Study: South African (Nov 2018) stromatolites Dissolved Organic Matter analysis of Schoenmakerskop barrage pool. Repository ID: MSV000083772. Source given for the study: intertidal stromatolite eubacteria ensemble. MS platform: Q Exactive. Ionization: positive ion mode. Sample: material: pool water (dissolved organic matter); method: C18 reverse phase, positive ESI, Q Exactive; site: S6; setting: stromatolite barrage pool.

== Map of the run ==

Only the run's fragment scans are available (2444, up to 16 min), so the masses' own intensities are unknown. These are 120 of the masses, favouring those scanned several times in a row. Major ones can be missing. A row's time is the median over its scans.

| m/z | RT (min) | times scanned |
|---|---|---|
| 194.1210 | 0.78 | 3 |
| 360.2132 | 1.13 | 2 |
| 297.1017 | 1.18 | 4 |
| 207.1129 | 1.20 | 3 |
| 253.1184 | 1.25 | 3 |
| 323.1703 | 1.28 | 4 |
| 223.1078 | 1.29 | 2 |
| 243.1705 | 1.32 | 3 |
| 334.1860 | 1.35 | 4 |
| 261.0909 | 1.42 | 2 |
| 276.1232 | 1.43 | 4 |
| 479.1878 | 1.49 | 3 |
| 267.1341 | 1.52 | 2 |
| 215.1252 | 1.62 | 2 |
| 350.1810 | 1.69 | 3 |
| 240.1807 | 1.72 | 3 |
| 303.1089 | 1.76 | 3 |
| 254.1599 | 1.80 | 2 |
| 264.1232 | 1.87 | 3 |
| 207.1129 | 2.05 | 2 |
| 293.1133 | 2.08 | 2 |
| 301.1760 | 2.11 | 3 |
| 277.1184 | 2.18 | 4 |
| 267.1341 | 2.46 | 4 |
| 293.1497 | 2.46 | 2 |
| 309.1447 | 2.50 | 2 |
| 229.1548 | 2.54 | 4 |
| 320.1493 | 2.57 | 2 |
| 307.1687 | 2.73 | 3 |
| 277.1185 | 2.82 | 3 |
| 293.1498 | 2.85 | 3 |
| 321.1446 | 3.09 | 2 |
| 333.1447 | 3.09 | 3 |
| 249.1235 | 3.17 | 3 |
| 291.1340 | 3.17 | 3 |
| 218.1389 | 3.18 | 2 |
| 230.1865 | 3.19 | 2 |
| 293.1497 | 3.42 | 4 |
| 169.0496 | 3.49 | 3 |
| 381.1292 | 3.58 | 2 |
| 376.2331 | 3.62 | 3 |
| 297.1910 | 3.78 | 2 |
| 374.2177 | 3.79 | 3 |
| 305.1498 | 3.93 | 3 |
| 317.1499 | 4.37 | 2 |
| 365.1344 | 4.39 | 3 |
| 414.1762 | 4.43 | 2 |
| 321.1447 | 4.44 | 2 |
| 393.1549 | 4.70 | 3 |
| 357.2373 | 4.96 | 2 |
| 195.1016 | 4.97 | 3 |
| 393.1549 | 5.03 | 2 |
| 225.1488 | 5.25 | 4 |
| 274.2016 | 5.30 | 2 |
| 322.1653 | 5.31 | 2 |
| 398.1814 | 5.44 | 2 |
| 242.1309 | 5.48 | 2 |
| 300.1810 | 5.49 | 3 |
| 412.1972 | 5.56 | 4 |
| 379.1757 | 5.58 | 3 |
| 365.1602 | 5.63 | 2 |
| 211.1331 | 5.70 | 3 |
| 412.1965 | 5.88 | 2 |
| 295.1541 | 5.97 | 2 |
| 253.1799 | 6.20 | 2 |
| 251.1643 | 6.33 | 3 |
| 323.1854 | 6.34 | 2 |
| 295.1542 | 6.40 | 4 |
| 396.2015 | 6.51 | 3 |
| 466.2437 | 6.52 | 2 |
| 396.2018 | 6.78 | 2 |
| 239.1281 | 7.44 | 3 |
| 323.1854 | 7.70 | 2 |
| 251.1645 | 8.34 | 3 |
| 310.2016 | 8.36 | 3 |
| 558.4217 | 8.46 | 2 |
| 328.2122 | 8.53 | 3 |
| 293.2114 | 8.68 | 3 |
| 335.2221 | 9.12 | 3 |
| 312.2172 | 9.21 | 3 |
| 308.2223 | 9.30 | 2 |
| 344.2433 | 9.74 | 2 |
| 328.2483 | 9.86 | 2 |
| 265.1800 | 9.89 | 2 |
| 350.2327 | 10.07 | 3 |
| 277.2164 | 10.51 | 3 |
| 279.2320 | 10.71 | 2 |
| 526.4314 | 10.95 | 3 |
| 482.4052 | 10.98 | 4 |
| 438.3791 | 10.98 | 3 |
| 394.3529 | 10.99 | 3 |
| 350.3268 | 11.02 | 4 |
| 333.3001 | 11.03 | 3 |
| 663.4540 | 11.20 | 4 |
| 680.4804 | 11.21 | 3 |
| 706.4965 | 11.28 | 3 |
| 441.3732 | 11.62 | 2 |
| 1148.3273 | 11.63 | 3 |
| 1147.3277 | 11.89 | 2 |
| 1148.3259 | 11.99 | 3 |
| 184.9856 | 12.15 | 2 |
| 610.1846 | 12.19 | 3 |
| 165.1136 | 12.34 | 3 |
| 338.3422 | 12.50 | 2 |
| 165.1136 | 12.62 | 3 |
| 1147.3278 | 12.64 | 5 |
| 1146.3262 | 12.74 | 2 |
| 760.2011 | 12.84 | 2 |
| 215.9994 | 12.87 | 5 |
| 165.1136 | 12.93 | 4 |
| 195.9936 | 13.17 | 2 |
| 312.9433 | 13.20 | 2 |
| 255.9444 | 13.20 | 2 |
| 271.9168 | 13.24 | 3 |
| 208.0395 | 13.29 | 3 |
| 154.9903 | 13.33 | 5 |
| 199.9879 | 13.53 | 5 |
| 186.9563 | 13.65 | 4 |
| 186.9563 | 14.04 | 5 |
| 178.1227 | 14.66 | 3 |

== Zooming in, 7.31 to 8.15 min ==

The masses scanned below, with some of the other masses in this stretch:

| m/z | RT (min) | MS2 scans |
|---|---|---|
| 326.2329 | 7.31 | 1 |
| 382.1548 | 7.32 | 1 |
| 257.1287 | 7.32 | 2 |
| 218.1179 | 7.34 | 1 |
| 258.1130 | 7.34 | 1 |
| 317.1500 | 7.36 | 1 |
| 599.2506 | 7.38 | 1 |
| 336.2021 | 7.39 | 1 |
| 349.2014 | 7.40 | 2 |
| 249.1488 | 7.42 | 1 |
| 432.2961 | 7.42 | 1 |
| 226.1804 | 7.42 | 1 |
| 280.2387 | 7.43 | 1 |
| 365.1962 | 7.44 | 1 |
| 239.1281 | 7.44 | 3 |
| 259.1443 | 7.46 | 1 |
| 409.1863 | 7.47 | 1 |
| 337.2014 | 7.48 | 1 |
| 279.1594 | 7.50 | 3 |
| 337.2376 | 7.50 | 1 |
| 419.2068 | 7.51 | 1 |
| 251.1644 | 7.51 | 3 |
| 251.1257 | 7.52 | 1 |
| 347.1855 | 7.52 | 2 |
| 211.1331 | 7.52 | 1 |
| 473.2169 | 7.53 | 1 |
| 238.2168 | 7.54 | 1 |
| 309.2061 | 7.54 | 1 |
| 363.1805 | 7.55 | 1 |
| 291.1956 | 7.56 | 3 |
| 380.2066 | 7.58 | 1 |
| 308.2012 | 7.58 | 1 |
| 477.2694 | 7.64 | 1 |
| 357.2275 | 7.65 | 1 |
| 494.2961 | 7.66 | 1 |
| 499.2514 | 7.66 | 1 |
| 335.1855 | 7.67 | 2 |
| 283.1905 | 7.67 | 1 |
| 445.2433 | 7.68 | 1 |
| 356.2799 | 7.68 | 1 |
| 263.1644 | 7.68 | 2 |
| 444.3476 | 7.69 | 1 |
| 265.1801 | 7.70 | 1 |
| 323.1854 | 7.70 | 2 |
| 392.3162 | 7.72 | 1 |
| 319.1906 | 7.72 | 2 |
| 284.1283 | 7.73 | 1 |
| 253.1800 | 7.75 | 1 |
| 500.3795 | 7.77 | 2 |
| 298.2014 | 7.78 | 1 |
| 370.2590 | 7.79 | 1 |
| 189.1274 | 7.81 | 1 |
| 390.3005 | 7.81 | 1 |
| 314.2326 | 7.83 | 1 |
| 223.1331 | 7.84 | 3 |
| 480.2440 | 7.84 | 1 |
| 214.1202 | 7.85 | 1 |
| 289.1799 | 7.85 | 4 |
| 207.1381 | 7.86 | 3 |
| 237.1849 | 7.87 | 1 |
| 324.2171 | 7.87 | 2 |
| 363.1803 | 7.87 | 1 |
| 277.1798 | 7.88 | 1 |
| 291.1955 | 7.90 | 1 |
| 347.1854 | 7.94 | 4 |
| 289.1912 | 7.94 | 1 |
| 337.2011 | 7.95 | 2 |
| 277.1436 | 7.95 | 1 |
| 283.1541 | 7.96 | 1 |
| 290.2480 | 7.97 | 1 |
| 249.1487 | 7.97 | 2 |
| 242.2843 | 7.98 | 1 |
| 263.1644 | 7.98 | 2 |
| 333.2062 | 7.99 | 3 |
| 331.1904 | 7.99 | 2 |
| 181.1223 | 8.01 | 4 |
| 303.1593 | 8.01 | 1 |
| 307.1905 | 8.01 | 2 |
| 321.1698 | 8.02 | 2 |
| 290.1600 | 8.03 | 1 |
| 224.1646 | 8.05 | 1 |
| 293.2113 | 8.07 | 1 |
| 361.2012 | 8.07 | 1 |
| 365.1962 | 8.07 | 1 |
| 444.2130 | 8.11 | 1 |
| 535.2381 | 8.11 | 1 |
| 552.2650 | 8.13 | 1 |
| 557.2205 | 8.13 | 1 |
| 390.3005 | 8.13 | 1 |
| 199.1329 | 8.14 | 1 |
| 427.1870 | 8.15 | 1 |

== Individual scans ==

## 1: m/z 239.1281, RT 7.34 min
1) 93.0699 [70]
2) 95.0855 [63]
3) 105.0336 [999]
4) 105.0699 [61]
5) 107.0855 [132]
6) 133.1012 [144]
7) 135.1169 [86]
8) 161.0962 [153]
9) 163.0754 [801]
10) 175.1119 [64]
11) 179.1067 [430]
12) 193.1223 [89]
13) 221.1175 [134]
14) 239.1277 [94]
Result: C13H19O4+; most likely C13H18O4 as [M+H]+. No structure assigned.
Assigned peaks:
- m/z 93.0699 C7H9+
- m/z 95.0855 C7H11+
- m/z 105.0336 C7H5O+
- m/z 105.0699 C8H9+
- m/z 107.0855 C8H11+
- m/z 135.1169 C10H15+
- m/z 161.0962 C11H13O+
- m/z 163.0754 C10H11O2+
- m/z 175.1119 C12H15O+
- m/z 179.1067 C11H15O2+
- m/z 193.1223 C12H17O2+
- m/z 221.1175 C13H17O3+
- m/z 239.1277 C13H19O4+ (precursor)

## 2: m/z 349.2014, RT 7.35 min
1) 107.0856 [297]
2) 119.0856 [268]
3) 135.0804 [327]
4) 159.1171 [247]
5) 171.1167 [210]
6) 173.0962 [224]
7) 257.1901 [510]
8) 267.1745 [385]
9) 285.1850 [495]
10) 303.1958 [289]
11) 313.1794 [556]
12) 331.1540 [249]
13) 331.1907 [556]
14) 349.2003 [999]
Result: C20H29O5+; most likely C20H28O5 as [M+H]+. No structure assigned.
Assigned peaks:
- m/z 107.0856 C8H11+
- m/z 119.0856 C9H11+
- m/z 159.1171 C12H15+
- m/z 171.1167 C13H15+
- m/z 173.0962 C12H13O+
- m/z 257.1901 C18H25O+
- m/z 267.1745 C19H23O+
- m/z 285.1850 C19H25O2+
- m/z 303.1958 C19H27O3+
- m/z 313.1794 C20H25O3+
- m/z 331.1907 C20H27O4+
- m/z 349.2003 C20H29O5+ (precursor)

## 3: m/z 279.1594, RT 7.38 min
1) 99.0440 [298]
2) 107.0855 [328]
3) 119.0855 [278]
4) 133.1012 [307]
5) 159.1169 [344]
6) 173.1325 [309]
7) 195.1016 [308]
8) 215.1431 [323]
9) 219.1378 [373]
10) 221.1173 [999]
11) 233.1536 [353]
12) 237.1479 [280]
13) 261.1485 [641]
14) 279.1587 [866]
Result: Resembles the [M+H-H2O]+ spectrum of artemisinin (CC1CCC2C(C)C(=O)OC3OC4(C)CCC1C32OO4, m/z 265.1434); the precursor differs by +CH2. Ion formula C16H23O4+. Treat the relationship as a lead only.
Assigned peaks:
- m/z 107.0855 C8H11+
- m/z 119.0855 C9H11+
- m/z 159.1169 C12H15+
- m/z 173.1325 C13H17+
- m/z 215.1431 C15H19O+
- m/z 219.1378 C14H19O2+
- m/z 221.1173 C13H17O3+
- m/z 233.1536 C15H21O2+
- m/z 237.1479 C14H21O3+
- m/z 261.1485 C16H21O3+
- m/z 279.1587 C16H23O4+ (precursor)

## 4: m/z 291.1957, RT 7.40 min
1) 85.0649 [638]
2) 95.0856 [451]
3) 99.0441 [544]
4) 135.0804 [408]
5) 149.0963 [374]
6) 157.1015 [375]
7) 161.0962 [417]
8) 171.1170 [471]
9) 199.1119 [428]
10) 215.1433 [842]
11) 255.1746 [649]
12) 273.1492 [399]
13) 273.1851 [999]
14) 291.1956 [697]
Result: Ion formula C18H27O3+; adduct and structure open.
Assigned peaks:
- m/z 85.0649 C5H9O+
- m/z 95.0856 C7H11+
- m/z 99.0441 C5H7O2+
- m/z 149.0963 C10H13O+
- m/z 157.1015 C12H13+
- m/z 161.0962 C11H13O+
- m/z 171.1170 C13H15+
- m/z 215.1433 C15H19O+
- m/z 255.1746 C18H23O+
- m/z 273.1851 C18H25O2+
- m/z 291.1956 C18H27O3+ (precursor)

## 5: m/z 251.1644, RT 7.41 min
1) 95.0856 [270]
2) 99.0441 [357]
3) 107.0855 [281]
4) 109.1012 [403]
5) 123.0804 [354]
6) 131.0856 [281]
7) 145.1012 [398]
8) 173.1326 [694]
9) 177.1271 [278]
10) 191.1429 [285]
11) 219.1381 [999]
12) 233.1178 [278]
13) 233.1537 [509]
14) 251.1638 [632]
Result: C15H23O3+; most likely C15H22O3 as [M+H]+. No structure assigned.
Assigned peaks:
- m/z 95.0856 C7H11+
- m/z 99.0441 C5H7O2+
- m/z 107.0855 C8H11+
- m/z 109.1012 C8H13+
- m/z 131.0856 C10H11+
- m/z 145.1012 C11H13+
- m/z 173.1326 C13H17+
- m/z 177.1271 C12H17O+
- m/z 191.1429 C13H19O+
- m/z 219.1381 C14H19O2+
- m/z 233.1537 C15H21O2+
- m/z 251.1638 C15H23O3+ (precursor)

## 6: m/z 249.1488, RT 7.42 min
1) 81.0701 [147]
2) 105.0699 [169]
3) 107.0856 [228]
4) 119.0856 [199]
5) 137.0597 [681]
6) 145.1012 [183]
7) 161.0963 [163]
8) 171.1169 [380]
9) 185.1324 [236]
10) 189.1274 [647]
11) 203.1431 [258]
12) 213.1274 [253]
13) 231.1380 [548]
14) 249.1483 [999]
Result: Ion formula C15H21O3+; adduct and structure open.
Assigned peaks:
- m/z 81.0701 C6H9+
- m/z 105.0699 C8H9+
- m/z 107.0856 C8H11+
- m/z 119.0856 C9H11+
- m/z 137.0597 C8H9O2+
- m/z 145.1012 C11H13+
- m/z 161.0963 C11H13O+
- m/z 171.1169 C13H15+
- m/z 185.1324 C14H17+
- m/z 189.1274 C13H17O+
- m/z 203.1431 C14H19O+
- m/z 213.1274 C15H17O+
- m/z 231.1380 C15H19O2+
- m/z 249.1483 C15H21O3+ (precursor)

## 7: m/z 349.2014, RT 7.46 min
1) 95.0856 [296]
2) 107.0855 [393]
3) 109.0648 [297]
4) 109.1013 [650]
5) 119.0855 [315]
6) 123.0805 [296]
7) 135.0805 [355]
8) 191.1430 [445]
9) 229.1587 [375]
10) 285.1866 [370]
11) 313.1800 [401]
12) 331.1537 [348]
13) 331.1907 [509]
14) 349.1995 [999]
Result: Ion formula C20H29O5+; adduct and structure open.
Assigned peaks:
- m/z 95.0856 C7H11+
- m/z 107.0855 C8H11+
- m/z 109.0648 C7H9O+
- m/z 109.1013 C8H13+
- m/z 119.0855 C9H11+
- m/z 191.1430 C13H19O+
- m/z 229.1587 C16H21O+
- m/z 313.1800 C20H25O3+
- m/z 331.1907 C20H27O4+
- m/z 349.1995 C20H29O5+ (precursor)

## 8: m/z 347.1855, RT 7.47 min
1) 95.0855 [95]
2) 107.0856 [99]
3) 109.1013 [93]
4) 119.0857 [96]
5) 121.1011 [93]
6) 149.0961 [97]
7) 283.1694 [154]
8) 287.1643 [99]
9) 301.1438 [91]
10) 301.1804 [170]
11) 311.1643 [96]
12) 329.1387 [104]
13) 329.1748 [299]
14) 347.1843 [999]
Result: Ion formula C20H27O5+; adduct and structure open.
Assigned peaks:
- m/z 95.0855 C7H11+
- m/z 107.0856 C8H11+
- m/z 109.1013 C8H13+
- m/z 119.0857 C9H11+
- m/z 149.0961 C10H13O+
- m/z 283.1694 C19H23O2+
- m/z 287.1643 C18H23O3+
- m/z 301.1438 C18H21O4+
- m/z 301.1804 C19H25O3+
- m/z 311.1643 C20H23O3+
- m/z 329.1748 C20H25O4+
- m/z 347.1843 C20H27O5+ (precursor)

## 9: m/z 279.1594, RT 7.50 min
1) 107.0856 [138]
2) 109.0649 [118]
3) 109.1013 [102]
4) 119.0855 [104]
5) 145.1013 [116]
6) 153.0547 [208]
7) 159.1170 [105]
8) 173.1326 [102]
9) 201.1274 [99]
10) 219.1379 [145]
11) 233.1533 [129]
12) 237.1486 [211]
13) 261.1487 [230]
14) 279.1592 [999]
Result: C16H23O4+; most likely C16H22O4 as [M+H]+. No structure assigned.
Assigned peaks:
- m/z 107.0856 C8H11+
- m/z 109.0649 C7H9O+
- m/z 109.1013 C8H13+
- m/z 119.0855 C9H11+
- m/z 145.1013 C11H13+
- m/z 153.0547 C8H9O3+
- m/z 159.1170 C12H15+
- m/z 173.1326 C13H17+
- m/z 201.1274 C14H17O+
- m/z 219.1379 C14H19O2+
- m/z 233.1533 C15H21O2+
- m/z 237.1486 C14H21O3+
- m/z 261.1487 C16H21O3+
- m/z 279.1592 C16H23O4+ (precursor)

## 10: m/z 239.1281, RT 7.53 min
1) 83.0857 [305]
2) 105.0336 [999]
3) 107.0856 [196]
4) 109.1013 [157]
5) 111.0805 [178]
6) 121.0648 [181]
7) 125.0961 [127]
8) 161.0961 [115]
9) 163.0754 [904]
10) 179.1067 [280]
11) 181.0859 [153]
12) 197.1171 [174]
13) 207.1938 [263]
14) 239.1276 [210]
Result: C13H19O4+; most likely C13H18O4 as [M+H]+. No structure assigned. Likely class: Benzene and substituted derivatives.
Assigned peaks:
- m/z 83.0857 C6H11+
- m/z 105.0336 C7H5O+
- m/z 107.0856 C8H11+
- m/z 109.1013 C8H13+
- m/z 111.0805 C7H11O+
- m/z 121.0648 C8H9O+
- m/z 125.0961 C8H13O+
- m/z 161.0961 C11H13O+
- m/z 163.0754 C10H11O2+
- m/z 179.1067 C11H15O2+
- m/z 181.0859 C10H13O3+
- m/z 197.1171 C11H17O3+
- m/z 239.1276 C13H19O4+ (precursor)

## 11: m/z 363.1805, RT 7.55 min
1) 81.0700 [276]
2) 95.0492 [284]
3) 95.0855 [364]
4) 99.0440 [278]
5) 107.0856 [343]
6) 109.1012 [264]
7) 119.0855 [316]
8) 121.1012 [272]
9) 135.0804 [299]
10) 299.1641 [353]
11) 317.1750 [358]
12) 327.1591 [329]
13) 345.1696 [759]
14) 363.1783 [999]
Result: Ion formula C20H27O6+; adduct and structure open.
Assigned peaks:
- m/z 81.0700 C6H9+
- m/z 95.0492 C6H7O+
- m/z 95.0855 C7H11+
- m/z 99.0440 C5H7O2+
- m/z 107.0856 C8H11+
- m/z 109.1012 C8H13+
- m/z 119.0855 C9H11+
- m/z 299.1641 C19H23O3+
- m/z 317.1750 C19H25O4+
- m/z 327.1591 C20H23O4+
- m/z 345.1696 C20H25O5+
- m/z 363.1783 C20H27O6+ (precursor)

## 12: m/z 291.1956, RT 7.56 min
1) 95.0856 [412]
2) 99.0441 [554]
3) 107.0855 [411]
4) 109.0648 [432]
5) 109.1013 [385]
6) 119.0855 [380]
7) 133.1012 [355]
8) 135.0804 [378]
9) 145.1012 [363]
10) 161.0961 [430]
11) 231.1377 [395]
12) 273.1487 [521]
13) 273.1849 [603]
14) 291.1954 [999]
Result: Ion formula C18H27O3+; adduct and structure open.
Assigned peaks:
- m/z 95.0856 C7H11+
- m/z 99.0441 C5H7O2+
- m/z 107.0855 C8H11+
- m/z 109.0648 C7H9O+
- m/z 109.1013 C8H13+
- m/z 119.0855 C9H11+
- m/z 145.1012 C11H13+
- m/z 161.0961 C11H13O+
- m/z 231.1377 C15H19O2+
- m/z 273.1849 C18H25O2+
- m/z 291.1954 C18H27O3+ (precursor)

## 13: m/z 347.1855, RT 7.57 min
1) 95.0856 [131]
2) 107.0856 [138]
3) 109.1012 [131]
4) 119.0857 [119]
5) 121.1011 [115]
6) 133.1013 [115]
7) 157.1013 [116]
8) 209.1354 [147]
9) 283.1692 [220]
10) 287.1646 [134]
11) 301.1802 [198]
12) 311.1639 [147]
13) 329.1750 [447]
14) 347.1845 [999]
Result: Ion formula C20H27O5+; adduct and structure open.
Assigned peaks:
- m/z 95.0856 C7H11+
- m/z 107.0856 C8H11+
- m/z 109.1012 C8H13+
- m/z 119.0857 C9H11+
- m/z 157.1013 C12H13+
- m/z 283.1692 C19H23O2+
- m/z 287.1646 C18H23O3+
- m/z 301.1802 C19H25O3+
- m/z 311.1639 C20H23O3+
- m/z 329.1750 C20H25O4+
- m/z 347.1845 C20H27O5+ (precursor)

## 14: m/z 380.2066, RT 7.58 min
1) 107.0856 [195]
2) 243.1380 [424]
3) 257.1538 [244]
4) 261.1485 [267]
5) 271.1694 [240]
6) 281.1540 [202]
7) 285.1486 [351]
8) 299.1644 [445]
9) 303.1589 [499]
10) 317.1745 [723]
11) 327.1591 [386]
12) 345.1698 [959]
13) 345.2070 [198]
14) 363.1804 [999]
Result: C20H30NO6+; most likely C20H26O6 as [M+NH4]+. No structure assigned.
Assigned peaks:
- m/z 107.0856 C8H11+
- m/z 243.1380 C16H19O2+
- m/z 257.1538 C17H21O2+
- m/z 261.1485 C16H21O3+
- m/z 271.1694 C18H23O2+
- m/z 281.1540 C19H21O2+
- m/z 285.1486 C18H21O3+
- m/z 299.1644 C19H23O3+
- m/z 303.1589 C18H23O4+
- m/z 317.1745 C19H25O4+
- m/z 327.1591 C20H23O4+
- m/z 345.1698 C20H25O5+
- m/z 363.1804 C20H27O6+

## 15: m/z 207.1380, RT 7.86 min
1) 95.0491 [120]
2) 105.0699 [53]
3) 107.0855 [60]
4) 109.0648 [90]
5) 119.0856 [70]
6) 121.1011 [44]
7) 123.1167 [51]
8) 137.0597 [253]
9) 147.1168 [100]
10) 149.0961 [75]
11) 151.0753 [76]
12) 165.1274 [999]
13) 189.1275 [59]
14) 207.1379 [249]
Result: Ion formula C13H19O2+; adduct and structure open.
Assigned peaks:
- m/z 95.0491 C6H7O+
- m/z 105.0699 C8H9+
- m/z 107.0855 C8H11+
- m/z 109.0648 C7H9O+
- m/z 119.0856 C9H11+
- m/z 123.1167 C9H15+
- m/z 137.0597 C8H9O2+
- m/z 147.1168 C11H15+
- m/z 149.0961 C10H13O+
- m/z 151.0753 C9H11O2+
- m/z 165.1274 C11H17O+
- m/z 189.1275 C13H17O+
- m/z 207.1379 C13H19O2+ (precursor)

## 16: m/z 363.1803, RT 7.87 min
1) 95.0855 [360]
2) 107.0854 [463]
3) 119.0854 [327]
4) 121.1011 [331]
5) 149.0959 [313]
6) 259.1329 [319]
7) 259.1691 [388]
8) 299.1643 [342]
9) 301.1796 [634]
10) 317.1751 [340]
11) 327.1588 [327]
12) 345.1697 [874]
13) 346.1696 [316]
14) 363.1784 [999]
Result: Ion formula C20H27O6+; adduct and structure open.
Assigned peaks:
- m/z 95.0855 C7H11+
- m/z 107.0854 C8H11+
- m/z 119.0854 C9H11+
- m/z 149.0959 C10H13O+
- m/z 259.1329 C16H19O3+
- m/z 259.1691 C17H23O2+
- m/z 299.1643 C19H23O3+
- m/z 301.1796 C19H25O3+
- m/z 317.1751 C19H25O4+
- m/z 327.1588 C20H23O4+
- m/z 345.1697 C20H25O5+
- m/z 363.1784 C20H27O6+ (precursor)

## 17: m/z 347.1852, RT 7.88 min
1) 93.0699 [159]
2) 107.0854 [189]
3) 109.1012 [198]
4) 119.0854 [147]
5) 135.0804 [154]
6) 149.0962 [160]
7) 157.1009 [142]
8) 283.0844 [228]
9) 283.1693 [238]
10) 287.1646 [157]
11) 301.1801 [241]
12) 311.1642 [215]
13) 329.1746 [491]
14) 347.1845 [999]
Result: Ion formula C20H27O5+; adduct and structure open.
Assigned peaks:
- m/z 93.0699 C7H9+
- m/z 107.0854 C8H11+
- m/z 109.1012 C8H13+
- m/z 119.0854 C9H11+
- m/z 149.0962 C10H13O+
- m/z 157.1009 C12H13+
- m/z 283.1693 C19H23O2+
- m/z 287.1646 C18H23O3+
- m/z 301.1801 C19H25O3+
- m/z 311.1642 C20H23O3+
- m/z 329.1746 C20H25O4+
- m/z 347.1845 C20H27O5+ (precursor)

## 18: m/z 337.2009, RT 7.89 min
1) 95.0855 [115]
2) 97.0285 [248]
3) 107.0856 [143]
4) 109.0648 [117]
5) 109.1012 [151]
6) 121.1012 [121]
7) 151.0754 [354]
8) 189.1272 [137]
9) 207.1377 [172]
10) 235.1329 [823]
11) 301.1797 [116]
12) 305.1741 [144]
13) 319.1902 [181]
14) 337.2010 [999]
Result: Ion formula C19H29O5+; adduct and structure open.
Assigned peaks:
- m/z 95.0855 C7H11+
- m/z 97.0285 C5H5O2+
- m/z 107.0856 C8H11+
- m/z 109.0648 C7H9O+
- m/z 109.1012 C8H13+
- m/z 151.0754 C9H11O2+
- m/z 189.1272 C13H17O+
- m/z 207.1377 C13H19O2+
- m/z 235.1329 C14H19O3+
- m/z 301.1797 C19H25O3+
- m/z 305.1741 C18H25O4+
- m/z 319.1902 C19H27O4+
- m/z 337.2010 C19H29O5+ (precursor)

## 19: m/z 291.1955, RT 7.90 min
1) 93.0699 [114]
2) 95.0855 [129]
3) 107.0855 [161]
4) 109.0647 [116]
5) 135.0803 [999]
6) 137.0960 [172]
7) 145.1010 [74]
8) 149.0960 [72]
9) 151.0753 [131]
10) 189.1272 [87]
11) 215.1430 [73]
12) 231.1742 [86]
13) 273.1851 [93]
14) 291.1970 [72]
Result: C18H27O3+; most likely C18H26O3 as [M+H]+. No structure assigned.
Assigned peaks:
- m/z 93.0699 C7H9+
- m/z 95.0855 C7H11+
- m/z 107.0855 C8H11+
- m/z 109.0647 C7H9O+
- m/z 137.0960 C9H13O+
- m/z 145.1010 C11H13+
- m/z 149.0960 C10H13O+
- m/z 151.0753 C9H11O2+
- m/z 189.1272 C13H17O+
- m/z 215.1430 C15H19O+
- m/z 231.1742 C16H23O+
- m/z 273.1851 C18H25O2+
- m/z 291.1970 C18H27O3+ (precursor)
Possible structures for C18H26O3 [M+H]+ (probability):
- 15,16-bisnor-13-oxo-8(17),11Elabdadien-19-oic acid, C=C1CCC2C(C)(C(=O)O)CCCC2(C)C1C=CC(C)=O 9%
- CC(=O)C=CC=C(C)C=CC12OC1(C)CC(O)CC2(C)C (in silico) 4%
- none of these 87%

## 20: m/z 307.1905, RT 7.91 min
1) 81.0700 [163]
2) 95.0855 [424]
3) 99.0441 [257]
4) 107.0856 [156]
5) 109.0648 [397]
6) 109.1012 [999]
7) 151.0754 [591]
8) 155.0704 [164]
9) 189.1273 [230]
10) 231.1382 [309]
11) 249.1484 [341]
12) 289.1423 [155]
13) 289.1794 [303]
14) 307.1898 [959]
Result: Ion formula C18H27O4+; adduct and structure open.
Assigned peaks:
- m/z 81.0700 C6H9+
- m/z 95.0855 C7H11+
- m/z 99.0441 C5H7O2+
- m/z 107.0856 C8H11+
- m/z 109.0648 C7H9O+
- m/z 109.1012 C8H13+
- m/z 151.0754 C9H11O2+
- m/z 155.0704 C8H11O3+
- m/z 189.1273 C13H17O+
- m/z 231.1382 C15H19O2+
- m/z 249.1484 C15H21O3+
- m/z 289.1794 C18H25O3+
- m/z 307.1898 C18H27O4+ (precursor)

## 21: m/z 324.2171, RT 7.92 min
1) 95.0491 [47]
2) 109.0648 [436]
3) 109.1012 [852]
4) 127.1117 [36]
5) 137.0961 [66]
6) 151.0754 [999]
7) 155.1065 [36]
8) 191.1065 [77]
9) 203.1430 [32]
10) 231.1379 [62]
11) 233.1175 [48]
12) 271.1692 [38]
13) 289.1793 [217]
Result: Ion formula C18H30NO4+; adduct and structure open.
Assigned peaks:
- m/z 95.0491 C6H7O+
- m/z 109.0648 C7H9O+
- m/z 109.1012 C8H13+
- m/z 137.0961 C9H13O+
- m/z 151.0754 C9H11O2+
- m/z 191.1065 C12H15O2+
- m/z 231.1379 C15H19O2+
- m/z 289.1793 C18H25O3+

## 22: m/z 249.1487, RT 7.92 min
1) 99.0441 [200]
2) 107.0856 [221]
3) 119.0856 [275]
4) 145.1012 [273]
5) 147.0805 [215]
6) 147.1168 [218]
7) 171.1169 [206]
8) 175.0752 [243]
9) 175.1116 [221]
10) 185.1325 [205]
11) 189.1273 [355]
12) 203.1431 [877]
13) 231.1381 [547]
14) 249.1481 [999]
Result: Ion formula C15H21O3+; adduct and structure open. Likely class: Prenol lipids.
Assigned peaks:
- m/z 99.0441 C5H7O2+
- m/z 107.0856 C8H11+
- m/z 119.0856 C9H11+
- m/z 145.1012 C11H13+
- m/z 147.0805 C10H11O+
- m/z 147.1168 C11H15+
- m/z 171.1169 C13H15+
- m/z 175.0752 C11H11O2+
- m/z 175.1116 C12H15O+
- m/z 185.1325 C14H17+
- m/z 189.1273 C13H17O+
- m/z 203.1431 C14H19O+
- m/z 231.1381 C15H19O2+
- m/z 249.1481 C15H21O3+ (precursor)

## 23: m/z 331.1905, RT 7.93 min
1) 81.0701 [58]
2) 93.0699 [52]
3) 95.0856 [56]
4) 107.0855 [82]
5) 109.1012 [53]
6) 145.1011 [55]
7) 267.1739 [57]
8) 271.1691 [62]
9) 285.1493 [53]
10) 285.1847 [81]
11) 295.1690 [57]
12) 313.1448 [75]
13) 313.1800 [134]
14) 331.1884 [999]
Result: Ion formula C20H27O4+; adduct and structure open.
Assigned peaks:
- m/z 81.0701 C6H9+
- m/z 93.0699 C7H9+
- m/z 95.0856 C7H11+
- m/z 107.0855 C8H11+
- m/z 109.1012 C8H13+
- m/z 145.1011 C11H13+
- m/z 267.1739 C19H23O+
- m/z 271.1691 C18H23O2+
- m/z 285.1493 C18H21O3+
- m/z 285.1847 C19H25O2+
- m/z 295.1690 C20H23O2+
- m/z 313.1800 C20H25O3+
- m/z 331.1884 C20H27O4+ (precursor)

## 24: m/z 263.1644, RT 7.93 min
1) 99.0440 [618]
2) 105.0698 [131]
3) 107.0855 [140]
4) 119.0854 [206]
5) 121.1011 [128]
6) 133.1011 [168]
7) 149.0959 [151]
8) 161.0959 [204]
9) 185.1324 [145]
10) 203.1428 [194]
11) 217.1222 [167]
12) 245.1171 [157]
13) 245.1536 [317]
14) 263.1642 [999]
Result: Ion formula C16H23O3+; adduct and structure open.
Assigned peaks:
- m/z 99.0440 C5H7O2+
- m/z 105.0698 C8H9+
- m/z 107.0855 C8H11+
- m/z 119.0854 C9H11+
- m/z 149.0959 C10H13O+
- m/z 161.0959 C11H13O+
- m/z 185.1324 C14H17+
- m/z 203.1428 C14H19O+
- m/z 217.1222 C14H17O2+
- m/z 245.1536 C16H21O2+
- m/z 263.1642 C16H23O3+ (precursor)

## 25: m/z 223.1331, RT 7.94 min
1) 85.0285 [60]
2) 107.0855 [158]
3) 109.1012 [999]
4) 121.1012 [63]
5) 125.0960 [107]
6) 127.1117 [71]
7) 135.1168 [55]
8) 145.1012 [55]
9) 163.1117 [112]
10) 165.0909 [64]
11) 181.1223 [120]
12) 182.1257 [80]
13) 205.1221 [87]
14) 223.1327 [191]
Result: Ion formula C13H19O3+; adduct and structure open.
Assigned peaks:
- m/z 85.0285 C4H5O2+
- m/z 107.0855 C8H11+
- m/z 109.1012 C8H13+
- m/z 125.0960 C8H13O+
- m/z 127.1117 C8H15O+
- m/z 135.1168 C10H15+
- m/z 145.1012 C11H13+
- m/z 163.1117 C11H15O+
- m/z 165.0909 C10H13O2+
- m/z 181.1223 C11H17O2+
- m/z 205.1221 C13H17O2+
- m/z 223.1327 C13H19O3+ (precursor)

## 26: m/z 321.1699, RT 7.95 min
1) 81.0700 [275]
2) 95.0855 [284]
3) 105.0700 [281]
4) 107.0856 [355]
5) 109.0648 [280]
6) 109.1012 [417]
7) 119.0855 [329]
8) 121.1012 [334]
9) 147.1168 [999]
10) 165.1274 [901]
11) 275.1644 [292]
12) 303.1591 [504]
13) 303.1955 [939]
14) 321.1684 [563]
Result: Ion formula C18H25O5+; adduct and structure open.
Assigned peaks:
- m/z 81.0700 C6H9+
- m/z 95.0855 C7H11+
- m/z 105.0700 C8H9+
- m/z 107.0856 C8H11+
- m/z 109.0648 C7H9O+
- m/z 109.1012 C8H13+
- m/z 119.0855 C9H11+
- m/z 147.1168 C11H15+
- m/z 165.1274 C11H17O+
- m/z 275.1644 C17H23O3+
- m/z 303.1591 C18H23O4+
- m/z 321.1684 C18H25O5+ (precursor)

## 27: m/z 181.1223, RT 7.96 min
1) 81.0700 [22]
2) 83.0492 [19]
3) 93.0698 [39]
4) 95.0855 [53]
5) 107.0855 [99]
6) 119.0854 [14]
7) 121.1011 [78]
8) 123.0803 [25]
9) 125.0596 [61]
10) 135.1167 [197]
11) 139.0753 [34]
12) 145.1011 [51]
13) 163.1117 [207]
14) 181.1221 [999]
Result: Putatively Dihydroactinidiolide (C11H16O2, [M+H]+): CC1(C)CCCC2(C)OC(=O)C=C12.
Assigned peaks:
- m/z 81.0700 C6H9+
- m/z 93.0698 C7H9+
- m/z 95.0855 C7H11+
- m/z 107.0855 C8H11+
- m/z 119.0854 C9H11+
- m/z 125.0596 C7H9O2+
- m/z 135.1167 C10H15+
- m/z 139.0753 C8H11O2+
- m/z 145.1011 C11H13+
- m/z 163.1117 C11H15O+
- m/z 181.1221 C11H17O2+ (precursor)

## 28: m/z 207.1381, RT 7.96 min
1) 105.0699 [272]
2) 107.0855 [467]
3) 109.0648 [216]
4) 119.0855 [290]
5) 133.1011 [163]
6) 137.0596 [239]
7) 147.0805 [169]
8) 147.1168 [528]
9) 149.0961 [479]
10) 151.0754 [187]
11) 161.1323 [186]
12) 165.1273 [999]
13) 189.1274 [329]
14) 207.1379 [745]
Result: Ion formula C13H19O2+; adduct and structure open.
Assigned peaks:
- m/z 105.0699 C8H9+
- m/z 107.0855 C8H11+
- m/z 109.0648 C7H9O+
- m/z 119.0855 C9H11+
- m/z 137.0596 C8H9O2+
- m/z 147.0805 C10H11O+
- m/z 147.1168 C11H15+
- m/z 149.0961 C10H13O+
- m/z 151.0754 C9H11O2+
- m/z 161.1323 C12H17+
- m/z 165.1273 C11H17O+
- m/z 189.1274 C13H17O+
- m/z 207.1379 C13H19O2+ (precursor)

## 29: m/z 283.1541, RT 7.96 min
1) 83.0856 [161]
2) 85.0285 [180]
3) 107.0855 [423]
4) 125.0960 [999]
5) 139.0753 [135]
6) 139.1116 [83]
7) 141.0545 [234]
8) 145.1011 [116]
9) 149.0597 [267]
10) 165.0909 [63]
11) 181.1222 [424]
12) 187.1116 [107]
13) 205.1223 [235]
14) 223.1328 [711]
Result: Ion formula C15H23O5+; adduct and structure open.
Assigned peaks:
- m/z 83.0856 C6H11+
- m/z 85.0285 C4H5O2+
- m/z 107.0855 C8H11+
- m/z 125.0960 C8H13O+
- m/z 139.0753 C8H11O2+
- m/z 139.1116 C9H15O+
- m/z 141.0545 C7H9O3+
- m/z 145.1011 C11H13+
- m/z 149.0597 C9H9O2+
- m/z 165.0909 C10H13O2+
- m/z 181.1222 C11H17O2+
- m/z 187.1116 C13H15O+
- m/z 205.1223 C13H17O2+
- m/z 223.1328 C13H19O3+

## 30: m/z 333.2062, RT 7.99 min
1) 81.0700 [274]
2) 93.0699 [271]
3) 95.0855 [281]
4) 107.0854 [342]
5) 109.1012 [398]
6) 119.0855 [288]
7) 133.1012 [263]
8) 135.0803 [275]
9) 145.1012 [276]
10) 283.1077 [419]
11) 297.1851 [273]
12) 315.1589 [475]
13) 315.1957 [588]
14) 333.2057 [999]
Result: Ion formula C20H29O4+; adduct and structure open.
Assigned peaks:
- m/z 81.0700 C6H9+
- m/z 93.0699 C7H9+
- m/z 95.0855 C7H11+
- m/z 107.0854 C8H11+
- m/z 109.1012 C8H13+
- m/z 119.0855 C9H11+
- m/z 145.1012 C11H13+
- m/z 297.1851 C20H25O2+
- m/z 315.1957 C20H27O3+
- m/z 333.2057 C20H29O4+ (precursor)

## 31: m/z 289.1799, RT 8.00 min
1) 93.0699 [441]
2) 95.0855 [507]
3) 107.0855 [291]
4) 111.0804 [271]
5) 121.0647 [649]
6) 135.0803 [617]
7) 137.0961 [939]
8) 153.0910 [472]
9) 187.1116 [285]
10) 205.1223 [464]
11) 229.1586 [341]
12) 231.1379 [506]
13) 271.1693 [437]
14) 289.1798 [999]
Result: Ion formula C18H25O3+; adduct and structure open.
Assigned peaks:
- m/z 93.0699 C7H9+
- m/z 95.0855 C7H11+
- m/z 107.0855 C8H11+
- m/z 111.0804 C7H11O+
- m/z 121.0647 C8H9O+
- m/z 137.0961 C9H13O+
- m/z 153.0910 C9H13O2+
- m/z 187.1116 C13H15O+
- m/z 205.1223 C13H17O2+
- m/z 229.1586 C16H21O+
- m/z 231.1379 C15H19O2+
- m/z 271.1693 C18H23O2+
- m/z 289.1798 C18H25O3+ (precursor)

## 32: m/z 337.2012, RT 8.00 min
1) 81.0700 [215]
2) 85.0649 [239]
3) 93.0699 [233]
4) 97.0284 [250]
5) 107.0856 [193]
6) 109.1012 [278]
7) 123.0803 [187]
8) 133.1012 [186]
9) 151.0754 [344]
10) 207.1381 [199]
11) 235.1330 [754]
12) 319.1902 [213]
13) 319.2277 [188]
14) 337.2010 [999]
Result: Ion formula C19H29O5+; adduct and structure open.
Assigned peaks:
- m/z 81.0700 C6H9+
- m/z 85.0649 C5H9O+
- m/z 93.0699 C7H9+
- m/z 97.0284 C5H5O2+
- m/z 107.0856 C8H11+
- m/z 109.1012 C8H13+
- m/z 151.0754 C9H11O2+
- m/z 207.1381 C13H19O2+
- m/z 235.1330 C14H19O3+
- m/z 319.1902 C19H27O4+
- m/z 337.2010 C19H29O5+ (precursor)

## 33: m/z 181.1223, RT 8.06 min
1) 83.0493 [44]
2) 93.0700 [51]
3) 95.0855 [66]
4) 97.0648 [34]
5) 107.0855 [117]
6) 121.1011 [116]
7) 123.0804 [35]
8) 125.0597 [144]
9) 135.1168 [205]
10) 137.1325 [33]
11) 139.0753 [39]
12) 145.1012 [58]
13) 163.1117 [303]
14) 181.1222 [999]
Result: [M+H]+ of Dihydroactinidiolide (C11H16O2); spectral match. CC1(C)CCCC2(C)OC(=O)C=C12.
Assigned peaks:
- m/z 93.0700 C7H9+
- m/z 95.0855 C7H11+
- m/z 97.0648 C6H9O+
- m/z 107.0855 C8H11+
- m/z 125.0597 C7H9O2+
- m/z 135.1168 C10H15+
- m/z 137.1325 C10H17+
- m/z 139.0753 C8H11O2+
- m/z 145.1012 C11H13+
- m/z 163.1117 C11H15O+
- m/z 181.1222 C11H17O2+ (precursor)

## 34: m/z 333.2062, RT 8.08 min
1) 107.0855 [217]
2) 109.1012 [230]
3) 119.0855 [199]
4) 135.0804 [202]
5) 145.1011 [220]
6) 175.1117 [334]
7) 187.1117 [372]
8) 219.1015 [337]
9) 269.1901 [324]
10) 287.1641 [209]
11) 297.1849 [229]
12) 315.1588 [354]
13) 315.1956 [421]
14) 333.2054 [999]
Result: Ion formula C20H29O4+; adduct and structure open.
Assigned peaks:
- m/z 107.0855 C8H11+
- m/z 109.1012 C8H13+
- m/z 119.0855 C9H11+
- m/z 145.1011 C11H13+
- m/z 175.1117 C12H15O+
- m/z 187.1117 C13H15O+
- m/z 219.1015 C13H15O3+
- m/z 269.1901 C19H25O+
- m/z 287.1641 C18H23O3+
- m/z 297.1849 C20H25O2+
- m/z 315.1956 C20H27O3+
- m/z 333.2054 C20H29O4+ (precursor)

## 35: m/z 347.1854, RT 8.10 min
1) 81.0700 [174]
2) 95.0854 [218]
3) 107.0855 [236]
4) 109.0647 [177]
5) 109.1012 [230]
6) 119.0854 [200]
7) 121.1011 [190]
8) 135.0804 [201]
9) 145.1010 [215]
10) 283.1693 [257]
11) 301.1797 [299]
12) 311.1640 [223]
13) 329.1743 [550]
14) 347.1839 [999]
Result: Ion formula C20H27O5+; adduct and structure open.
Assigned peaks:
- m/z 81.0700 C6H9+
- m/z 95.0854 C7H11+
- m/z 107.0855 C8H11+
- m/z 109.0647 C7H9O+
- m/z 109.1012 C8H13+
- m/z 119.0854 C9H11+
- m/z 145.1010 C11H13+
- m/z 283.1693 C19H23O2+
- m/z 301.1797 C19H25O3+
- m/z 311.1640 C20H23O3+
- m/z 329.1743 C20H25O4+
- m/z 347.1839 C20H27O5+ (precursor)

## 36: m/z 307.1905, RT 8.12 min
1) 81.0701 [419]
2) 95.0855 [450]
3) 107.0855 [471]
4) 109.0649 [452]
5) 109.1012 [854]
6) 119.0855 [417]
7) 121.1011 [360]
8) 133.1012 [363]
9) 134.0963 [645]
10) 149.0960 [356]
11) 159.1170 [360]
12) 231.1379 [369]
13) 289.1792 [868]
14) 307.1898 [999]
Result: Ion formula C18H27O4+; adduct and structure open.
Assigned peaks:
- m/z 81.0701 C6H9+
- m/z 95.0855 C7H11+
- m/z 107.0855 C8H11+
- m/z 109.0649 C7H9O+
- m/z 109.1012 C8H13+
- m/z 119.0855 C9H11+
- m/z 149.0960 C10H13O+
- m/z 159.1170 C12H15+
- m/z 231.1379 C15H19O2+
- m/z 289.1792 C18H25O3+
- m/z 307.1898 C18H27O4+ (precursor)

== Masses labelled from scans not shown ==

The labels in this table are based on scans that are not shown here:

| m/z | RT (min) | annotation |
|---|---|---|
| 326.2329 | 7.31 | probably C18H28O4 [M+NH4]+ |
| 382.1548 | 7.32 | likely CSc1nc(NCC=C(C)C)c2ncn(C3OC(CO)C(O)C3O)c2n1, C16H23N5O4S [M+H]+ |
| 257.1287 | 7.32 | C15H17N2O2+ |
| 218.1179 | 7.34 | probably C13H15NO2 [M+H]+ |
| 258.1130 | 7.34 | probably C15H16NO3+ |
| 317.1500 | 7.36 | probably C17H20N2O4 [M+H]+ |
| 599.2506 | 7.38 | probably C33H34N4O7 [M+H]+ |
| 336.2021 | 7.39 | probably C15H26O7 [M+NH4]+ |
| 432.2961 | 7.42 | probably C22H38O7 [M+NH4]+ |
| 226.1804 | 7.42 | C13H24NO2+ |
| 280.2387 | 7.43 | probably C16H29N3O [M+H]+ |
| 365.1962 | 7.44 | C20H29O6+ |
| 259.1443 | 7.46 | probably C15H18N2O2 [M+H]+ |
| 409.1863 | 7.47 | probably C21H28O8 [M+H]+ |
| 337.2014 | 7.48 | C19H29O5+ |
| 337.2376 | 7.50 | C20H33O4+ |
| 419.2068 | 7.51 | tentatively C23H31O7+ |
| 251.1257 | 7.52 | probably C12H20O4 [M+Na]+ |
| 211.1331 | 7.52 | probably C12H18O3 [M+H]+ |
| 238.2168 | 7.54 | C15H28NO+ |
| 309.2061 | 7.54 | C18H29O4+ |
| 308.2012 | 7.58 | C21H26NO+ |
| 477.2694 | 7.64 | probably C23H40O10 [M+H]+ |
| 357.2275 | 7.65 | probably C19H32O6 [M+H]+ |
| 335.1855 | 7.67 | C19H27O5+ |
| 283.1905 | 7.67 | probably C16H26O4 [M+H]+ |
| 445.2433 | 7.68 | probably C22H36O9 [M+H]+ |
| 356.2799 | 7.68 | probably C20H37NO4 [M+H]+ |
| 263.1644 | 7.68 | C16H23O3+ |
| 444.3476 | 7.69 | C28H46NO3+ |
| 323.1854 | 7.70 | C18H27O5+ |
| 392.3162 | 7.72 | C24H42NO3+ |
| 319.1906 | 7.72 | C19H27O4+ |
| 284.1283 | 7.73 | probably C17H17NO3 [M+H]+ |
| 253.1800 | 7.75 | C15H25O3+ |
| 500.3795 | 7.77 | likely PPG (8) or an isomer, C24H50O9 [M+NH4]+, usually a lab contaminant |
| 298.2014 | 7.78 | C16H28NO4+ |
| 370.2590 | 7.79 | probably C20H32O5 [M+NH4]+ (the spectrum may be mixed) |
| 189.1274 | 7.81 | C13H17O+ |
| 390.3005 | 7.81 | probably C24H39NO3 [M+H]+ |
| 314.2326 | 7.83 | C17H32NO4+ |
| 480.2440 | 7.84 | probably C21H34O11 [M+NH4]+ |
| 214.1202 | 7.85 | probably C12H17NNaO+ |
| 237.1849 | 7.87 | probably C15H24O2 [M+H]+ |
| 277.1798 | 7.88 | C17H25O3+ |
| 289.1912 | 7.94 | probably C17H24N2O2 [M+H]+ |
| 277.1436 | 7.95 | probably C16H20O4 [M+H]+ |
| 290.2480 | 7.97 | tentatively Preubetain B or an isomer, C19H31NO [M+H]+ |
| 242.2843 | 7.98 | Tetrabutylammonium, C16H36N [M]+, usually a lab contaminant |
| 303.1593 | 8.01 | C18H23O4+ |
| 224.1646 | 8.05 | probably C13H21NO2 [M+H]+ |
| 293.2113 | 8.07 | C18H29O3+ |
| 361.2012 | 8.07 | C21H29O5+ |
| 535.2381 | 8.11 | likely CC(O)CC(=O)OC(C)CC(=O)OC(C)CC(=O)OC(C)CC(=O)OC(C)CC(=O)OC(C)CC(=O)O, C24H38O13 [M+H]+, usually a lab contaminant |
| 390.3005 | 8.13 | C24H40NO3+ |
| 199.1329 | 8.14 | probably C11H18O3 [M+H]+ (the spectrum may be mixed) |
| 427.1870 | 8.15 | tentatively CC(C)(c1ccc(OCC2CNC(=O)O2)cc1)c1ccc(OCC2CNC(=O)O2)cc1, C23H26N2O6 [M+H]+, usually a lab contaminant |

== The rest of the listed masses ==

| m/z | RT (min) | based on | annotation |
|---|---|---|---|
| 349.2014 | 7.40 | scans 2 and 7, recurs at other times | probably C20H28O5 [M+H]+ (perhaps background, or a peak's tail) |
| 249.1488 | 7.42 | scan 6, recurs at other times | C15H21O3+ (perhaps background, or a peak's tail) |
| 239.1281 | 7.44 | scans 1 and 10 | probably C13H18O4 [M+H]+ |
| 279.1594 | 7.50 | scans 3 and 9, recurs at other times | probably C16H22O4 [M+H]+ (perhaps background, or a peak's tail) |
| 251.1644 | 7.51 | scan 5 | probably C15H22O3 [M+H]+ |
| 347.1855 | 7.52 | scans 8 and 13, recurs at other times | C20H27O5+ (perhaps background, or a peak's tail) |
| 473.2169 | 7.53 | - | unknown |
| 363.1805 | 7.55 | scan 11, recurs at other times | C20H27O6+ (perhaps background, or a peak's tail) |
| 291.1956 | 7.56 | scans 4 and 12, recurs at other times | C18H27O3+ (perhaps background, or a peak's tail) |
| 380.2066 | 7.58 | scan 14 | probably C20H26O6 [M+NH4]+ |
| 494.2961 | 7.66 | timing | probably [M+NH4]+ of the molecule that gives 477.2694 (C23H40O10) |
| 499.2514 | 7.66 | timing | probably [M+Na]+ of the molecule that gives 477.2694 (C23H40O10) |
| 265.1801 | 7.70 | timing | probably [M+H-H2O]+ of the molecule that gives 283.1905 (C16H26O4) |
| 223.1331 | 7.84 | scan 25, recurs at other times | C13H19O3+ (perhaps background, or a peak's tail) |
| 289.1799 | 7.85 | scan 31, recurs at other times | C18H25O3+ (perhaps background, or a peak's tail) |
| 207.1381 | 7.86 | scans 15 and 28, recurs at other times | C13H19O2+ (perhaps background, or a peak's tail) |
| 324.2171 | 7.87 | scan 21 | C18H30NO4+ |
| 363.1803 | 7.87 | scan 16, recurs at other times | C20H27O6+ (perhaps background, or a peak's tail) |
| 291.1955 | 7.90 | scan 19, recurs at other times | probably C18H26O3 [M+H]+ (perhaps background, or a peak's tail) |
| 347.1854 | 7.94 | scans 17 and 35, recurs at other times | C20H27O5+ (perhaps background, or a peak's tail) |
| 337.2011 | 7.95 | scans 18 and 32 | C19H29O5+ |
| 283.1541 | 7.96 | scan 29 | C15H23O5+ |
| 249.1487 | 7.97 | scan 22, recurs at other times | C15H21O3+ (perhaps background, or a peak's tail) |
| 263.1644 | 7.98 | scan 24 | C16H23O3+ |
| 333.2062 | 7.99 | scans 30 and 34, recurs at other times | C20H29O4+ (perhaps background, or a peak's tail) |
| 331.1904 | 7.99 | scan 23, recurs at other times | C20H27O4+ (perhaps background, or a peak's tail) |
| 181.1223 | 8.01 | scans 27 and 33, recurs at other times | putatively Dihydroactinidiolide, C11H16O2 [M+H]+ (perhaps background, or a peak's tail) |
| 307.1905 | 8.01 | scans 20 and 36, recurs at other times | C18H27O4+ (perhaps background, or a peak's tail) |
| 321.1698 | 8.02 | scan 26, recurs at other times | C18H25O5+ (perhaps background, or a peak's tail) |
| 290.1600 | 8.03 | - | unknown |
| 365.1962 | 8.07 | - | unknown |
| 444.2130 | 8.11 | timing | probably [M+NH4]+ of the molecule that gives 427.1870 (C23H26N2O6), usually a lab contaminant |
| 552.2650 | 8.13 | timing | probably [M+NH4]+ of the molecule that gives 535.2381 (C24H38O13), usually a lab contaminant |
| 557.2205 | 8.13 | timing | probably [M+Na]+ of the molecule that gives 535.2381 (C24H38O13), usually a lab contaminant |

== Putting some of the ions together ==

- At 7.64 min, 3 masses probably come from one molecule, C23H40O10: 477.2694 [M+H]+, 499.2514 [M+Na]+ and 494.2961 [M+NH4]+.
- At 7.67 min, 2 masses probably come from one molecule, C16H26O4: 283.1905 [M+H]+ and 265.1801 [M+H-H2O]+.
- At 8.11 min, 3 masses probably come from one molecule, likely CC(O)CC(=O)OC(C)CC(=O)OC(C)CC(=O)OC(C)CC(=O)OC(C)CC(=O)OC(C)CC(=O)O (C24H38O13), usually a lab contaminant: 535.2381 [M+H]+, 557.2205 [M+Na]+ and 552.2650 [M+NH4]+.
- At 8.15 min, 2 masses probably come from one molecule, tentatively CC(C)(c1ccc(OCC2CNC(=O)O2)cc1)c1ccc(OCC2CNC(=O)O2)cc1 (C23H26N2O6), usually a lab contaminant: 427.1870 [M+H]+ and 444.2130 [M+NH4]+.